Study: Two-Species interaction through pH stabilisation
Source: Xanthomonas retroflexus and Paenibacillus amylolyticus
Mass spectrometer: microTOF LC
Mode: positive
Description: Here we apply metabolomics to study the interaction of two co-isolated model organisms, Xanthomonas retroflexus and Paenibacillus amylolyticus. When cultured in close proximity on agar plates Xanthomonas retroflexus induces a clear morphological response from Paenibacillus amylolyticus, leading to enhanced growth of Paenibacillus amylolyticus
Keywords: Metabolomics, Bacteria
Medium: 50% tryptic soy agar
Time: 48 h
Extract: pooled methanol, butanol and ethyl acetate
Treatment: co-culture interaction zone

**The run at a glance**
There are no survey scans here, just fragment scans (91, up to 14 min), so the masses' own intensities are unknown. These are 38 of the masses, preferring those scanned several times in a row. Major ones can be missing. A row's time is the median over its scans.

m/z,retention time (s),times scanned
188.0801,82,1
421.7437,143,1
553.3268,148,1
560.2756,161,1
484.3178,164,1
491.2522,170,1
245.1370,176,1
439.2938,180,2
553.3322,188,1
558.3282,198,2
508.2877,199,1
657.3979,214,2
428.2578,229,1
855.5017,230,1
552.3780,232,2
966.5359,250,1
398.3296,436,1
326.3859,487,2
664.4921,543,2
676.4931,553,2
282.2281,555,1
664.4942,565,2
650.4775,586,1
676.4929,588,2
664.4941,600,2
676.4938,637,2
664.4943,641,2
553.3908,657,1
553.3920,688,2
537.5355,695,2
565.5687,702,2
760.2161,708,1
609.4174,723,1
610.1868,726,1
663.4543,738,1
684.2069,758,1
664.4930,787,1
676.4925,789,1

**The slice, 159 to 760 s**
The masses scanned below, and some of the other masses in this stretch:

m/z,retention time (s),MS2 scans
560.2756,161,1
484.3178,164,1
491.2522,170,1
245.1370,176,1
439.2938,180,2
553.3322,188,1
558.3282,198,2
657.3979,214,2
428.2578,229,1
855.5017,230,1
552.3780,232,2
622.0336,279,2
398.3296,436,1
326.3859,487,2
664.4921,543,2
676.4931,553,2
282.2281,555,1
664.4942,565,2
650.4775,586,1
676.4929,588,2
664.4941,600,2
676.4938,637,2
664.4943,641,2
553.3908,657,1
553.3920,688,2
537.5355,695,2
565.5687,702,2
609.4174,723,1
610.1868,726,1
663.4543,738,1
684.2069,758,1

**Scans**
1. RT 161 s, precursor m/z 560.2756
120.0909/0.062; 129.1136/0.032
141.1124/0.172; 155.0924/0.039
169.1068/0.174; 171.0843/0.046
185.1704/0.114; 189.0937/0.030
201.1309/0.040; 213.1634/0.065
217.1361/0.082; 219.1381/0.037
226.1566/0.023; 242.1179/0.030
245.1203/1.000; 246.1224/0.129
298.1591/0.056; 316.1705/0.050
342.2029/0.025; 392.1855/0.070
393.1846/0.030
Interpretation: Tentatively CC(N)C(=O)N1CCCC1C(=O)NC(Cc1ccccc1)C(=O)N1CCCC1C(=O)NC(CCC(=O)O)C(=O)O or a related isomer (C27H37N5O8, [M+H]+). A better scan would help confirm this. Confidence 0.61.
Peak formulas, by exact mass:
141.1124 = C6H13N4+
201.1309 = C14H17O+
217.1361 = C13H17N2O+
245.1203 = C15H17O3+

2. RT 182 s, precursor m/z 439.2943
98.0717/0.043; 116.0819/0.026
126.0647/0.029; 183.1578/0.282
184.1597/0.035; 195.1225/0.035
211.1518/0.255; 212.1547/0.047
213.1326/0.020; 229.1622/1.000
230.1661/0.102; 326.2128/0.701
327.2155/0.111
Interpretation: Likely formula C22H38N4O5 ([M+H]+, ion C22H39N4O5+). A better scan would help confirm this. Confidence 0.71.
Peak formulas, by exact mass:
98.0717 = C4H8N3+
211.1518 = C16H19+
229.1622 = C16H21O+

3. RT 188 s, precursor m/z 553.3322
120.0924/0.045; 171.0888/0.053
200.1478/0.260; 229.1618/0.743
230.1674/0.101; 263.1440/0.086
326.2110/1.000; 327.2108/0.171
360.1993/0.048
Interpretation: Likely formula C26H44N6O7 ([M+H]+, ion C26H45N6O7+). A better scan would help confirm this. Confidence 0.79.
Structure candidates for C26H44N6O7 [M+H]+, most likely first:
0.26 CCC(C)C(NC(=O)C(N)CC(N)=O)C(=O)N1CCCC1C(=O)N1CCCC1C(=O)NC(CC(C)C)C(=O)O
0.04 CCC(C)C(NC(=O)C1CCCN1C(=O)C1CCCN1C(=O)C(NC(=O)C(N)CC(N)=O)C(C)CC)C(=O)O (in silico)
0.70 none of these
Peak formulas, by exact mass:
171.0888 = C6H11N4O2+
229.1618 = C16H21O+
263.1440 = C19H19O+

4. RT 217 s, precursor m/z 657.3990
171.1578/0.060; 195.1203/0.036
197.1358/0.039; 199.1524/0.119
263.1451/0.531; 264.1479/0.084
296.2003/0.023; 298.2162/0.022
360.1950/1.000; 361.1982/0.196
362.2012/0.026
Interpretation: Likely CC(C)C(N)C(=O)NC(C(=O)NC(C(=O)N1CCCC1C(=O)N1CCCC1C(=O)NC(Cc1ccccc1)C(=O)O)C(C)C)C(C)C or a close isomer (C34H52N6O7, [M+H]+). Confidence 0.76.

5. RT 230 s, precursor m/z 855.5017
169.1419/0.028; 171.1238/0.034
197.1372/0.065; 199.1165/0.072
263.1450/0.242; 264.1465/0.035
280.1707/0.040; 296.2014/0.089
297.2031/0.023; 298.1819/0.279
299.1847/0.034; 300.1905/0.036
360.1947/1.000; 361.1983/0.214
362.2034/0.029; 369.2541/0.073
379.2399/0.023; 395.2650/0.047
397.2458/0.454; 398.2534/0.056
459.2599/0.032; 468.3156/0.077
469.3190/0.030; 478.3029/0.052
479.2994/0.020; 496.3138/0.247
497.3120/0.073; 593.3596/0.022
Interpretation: Likely formula C43H66N8O10 ([M+H]+, ion C43H67N8O10+). Confidence 0.72.
Structure candidates for C43H66N8O10 [M+H]+, most likely first:
0.16 CC(C)C(NC(=O)C(NC(=O)C1CCCN1C(=O)C(N)C(C)O)C(C)C)C(=O)NC(C(=O)N1CCCC1C(=O)N1CCCC1C(=O)NC(Cc1ccccc1)C(=O)O)C(C)C
0.84 none of these

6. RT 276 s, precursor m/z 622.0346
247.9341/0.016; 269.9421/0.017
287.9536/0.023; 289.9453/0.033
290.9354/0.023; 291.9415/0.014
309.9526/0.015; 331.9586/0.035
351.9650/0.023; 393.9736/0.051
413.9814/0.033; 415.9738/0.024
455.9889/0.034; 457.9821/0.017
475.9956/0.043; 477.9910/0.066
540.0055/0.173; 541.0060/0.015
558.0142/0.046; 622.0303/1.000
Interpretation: Reads as inorganic or metal-containing ion. A better scan would help confirm this. Confidence 0.72.

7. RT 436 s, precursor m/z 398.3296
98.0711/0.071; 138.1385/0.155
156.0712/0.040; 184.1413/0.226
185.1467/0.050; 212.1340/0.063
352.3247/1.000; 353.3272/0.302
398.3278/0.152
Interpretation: Best ion formula, uncertain: C23H44NO4+. Confidence 0.73.
Peak formulas, by exact mass:
352.3247 = C22H42NO2+
398.3278 = C23H44NO4+ precursor

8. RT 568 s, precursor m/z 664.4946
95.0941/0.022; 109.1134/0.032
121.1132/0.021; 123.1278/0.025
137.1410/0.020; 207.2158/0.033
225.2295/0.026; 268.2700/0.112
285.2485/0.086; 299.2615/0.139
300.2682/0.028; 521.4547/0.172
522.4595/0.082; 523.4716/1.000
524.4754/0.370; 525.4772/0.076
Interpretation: Best ion formula, uncertain: C35H71NO8P+. A better scan would help confirm this. Confidence 0.70.
Peak formulas, by exact mass:
299.2615 = C18H35O3+
523.4716 = C33H63O4+

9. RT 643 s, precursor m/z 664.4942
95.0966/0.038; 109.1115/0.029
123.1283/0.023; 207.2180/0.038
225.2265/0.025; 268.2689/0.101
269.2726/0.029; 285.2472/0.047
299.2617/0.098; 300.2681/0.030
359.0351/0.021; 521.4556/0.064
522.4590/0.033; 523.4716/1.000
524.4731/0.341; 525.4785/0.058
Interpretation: [M+H]+ of PE 30:0, C35H70NO8P. A better scan would help confirm this. Confidence 0.90.
Peak formulas, by exact mass:
299.2617 = C18H35O3+
523.4716 = C33H63O4+

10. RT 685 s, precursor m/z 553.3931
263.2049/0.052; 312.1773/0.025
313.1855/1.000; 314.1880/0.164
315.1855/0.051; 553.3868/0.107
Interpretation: Likely formula C30H58O5S ([M+Na]+, ion C30H58NaO5S+). Confidence 0.70.
Structure candidates for C30H58O5S [M+Na]+, most likely first:
0.37 Didodecyl 3,3'-sulphinylbispropionate, CCCCCCCCCCCCOC(=O)CC[S+]([O-])CCC(=O)OCCCCCCCCCCCC
0.63 none of these

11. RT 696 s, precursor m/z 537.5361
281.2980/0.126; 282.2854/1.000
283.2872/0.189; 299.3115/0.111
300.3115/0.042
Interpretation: The ion is C34H69N2O2+. Much of the strong signal is not assigned to this ion.

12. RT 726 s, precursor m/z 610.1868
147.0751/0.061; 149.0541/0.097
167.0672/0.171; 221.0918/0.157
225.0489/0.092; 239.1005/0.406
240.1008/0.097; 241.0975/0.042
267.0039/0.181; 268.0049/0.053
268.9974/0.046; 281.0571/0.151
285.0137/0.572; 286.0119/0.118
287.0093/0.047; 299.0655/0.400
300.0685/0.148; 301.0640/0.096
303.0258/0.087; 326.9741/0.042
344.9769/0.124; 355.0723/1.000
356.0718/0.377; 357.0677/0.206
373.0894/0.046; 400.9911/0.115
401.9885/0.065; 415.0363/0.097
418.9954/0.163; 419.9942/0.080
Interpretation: Reads as siloxane background ion. A better scan would help confirm this. Confidence 0.93.

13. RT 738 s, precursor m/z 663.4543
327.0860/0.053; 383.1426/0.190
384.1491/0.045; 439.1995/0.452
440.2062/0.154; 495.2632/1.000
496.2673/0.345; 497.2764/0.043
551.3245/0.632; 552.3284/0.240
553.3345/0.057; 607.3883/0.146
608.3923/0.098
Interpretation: [M+H]+ of C42H63O4P, probably Tris(2,4-di-tert-butylphenyl)phosphate, CC(C)(C)c1ccc(OP(=O)(Oc2ccc(C(C)(C)C)cc2C(C)(C)C)Oc2ccc(C(C)(C)C)cc2C(C)(C)C)c(C(C)(C)C)c1.

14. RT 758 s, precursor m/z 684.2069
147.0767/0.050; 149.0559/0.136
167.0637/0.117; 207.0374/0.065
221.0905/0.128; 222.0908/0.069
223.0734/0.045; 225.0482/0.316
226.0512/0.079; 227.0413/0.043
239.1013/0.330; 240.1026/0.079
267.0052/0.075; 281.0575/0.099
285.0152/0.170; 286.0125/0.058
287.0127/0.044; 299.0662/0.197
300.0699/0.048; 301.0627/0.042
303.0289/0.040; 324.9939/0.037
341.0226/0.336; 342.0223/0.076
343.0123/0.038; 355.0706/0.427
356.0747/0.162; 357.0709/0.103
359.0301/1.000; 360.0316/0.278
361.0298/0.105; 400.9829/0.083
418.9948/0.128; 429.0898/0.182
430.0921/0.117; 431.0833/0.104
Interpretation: Reads as siloxane background ion. A better scan would help confirm this. Confidence 0.93.

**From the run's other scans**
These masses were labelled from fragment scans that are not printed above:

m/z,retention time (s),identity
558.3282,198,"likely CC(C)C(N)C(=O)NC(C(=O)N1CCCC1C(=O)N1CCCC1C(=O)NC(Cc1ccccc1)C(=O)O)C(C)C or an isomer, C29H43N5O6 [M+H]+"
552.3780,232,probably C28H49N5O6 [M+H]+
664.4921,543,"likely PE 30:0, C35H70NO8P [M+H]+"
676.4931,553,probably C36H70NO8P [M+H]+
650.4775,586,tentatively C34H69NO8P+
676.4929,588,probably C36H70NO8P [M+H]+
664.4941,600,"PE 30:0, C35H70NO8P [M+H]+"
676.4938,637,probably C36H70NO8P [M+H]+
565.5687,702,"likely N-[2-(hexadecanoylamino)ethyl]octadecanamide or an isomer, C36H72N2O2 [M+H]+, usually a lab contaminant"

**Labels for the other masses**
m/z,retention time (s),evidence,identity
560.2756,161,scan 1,"tentatively CC(N)C(=O)N1CCCC1C(=O)NC(Cc1ccccc1)C(=O)N1CCCC1C(=O)NC(CCC(=O)O)C(=O)O or an isomer, C27H37N5O8 [M+H]+"
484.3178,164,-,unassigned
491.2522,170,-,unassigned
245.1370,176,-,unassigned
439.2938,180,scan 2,probably C22H38N4O5 [M+H]+
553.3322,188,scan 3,probably C26H44N6O7 [M+H]+
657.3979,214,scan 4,"likely CC(C)C(N)C(=O)NC(C(=O)NC(C(=O)N1CCCC1C(=O)N1CCCC1C(=O)NC(Cc1ccccc1)C(=O)O)C(C)C)C(C)C or an isomer, C34H52N6O7 [M+H]+"
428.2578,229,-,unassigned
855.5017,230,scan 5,probably C43H66N8O10 [M+H]+
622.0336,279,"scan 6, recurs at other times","probably an inorganic or metal-containing ion (perhaps background, or a peak's tail)"
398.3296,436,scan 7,tentatively C23H44NO4+
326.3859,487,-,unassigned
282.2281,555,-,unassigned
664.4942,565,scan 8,tentatively C35H71NO8P+
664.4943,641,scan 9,"likely PE 30:0, C35H70NO8P [M+H]+"
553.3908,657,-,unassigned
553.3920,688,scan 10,probably C30H58O5S [M+Na]+
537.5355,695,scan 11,probably C34H69N2O2+ (the spectrum may be mixed)
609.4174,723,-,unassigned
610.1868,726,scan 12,probably a siloxane background ion
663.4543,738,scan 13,"likely Tris(2,4-di-tert-butylphenyl)phosphate, C42H63O4P [M+H]+, usually a lab contaminant"
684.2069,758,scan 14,probably a siloxane background ion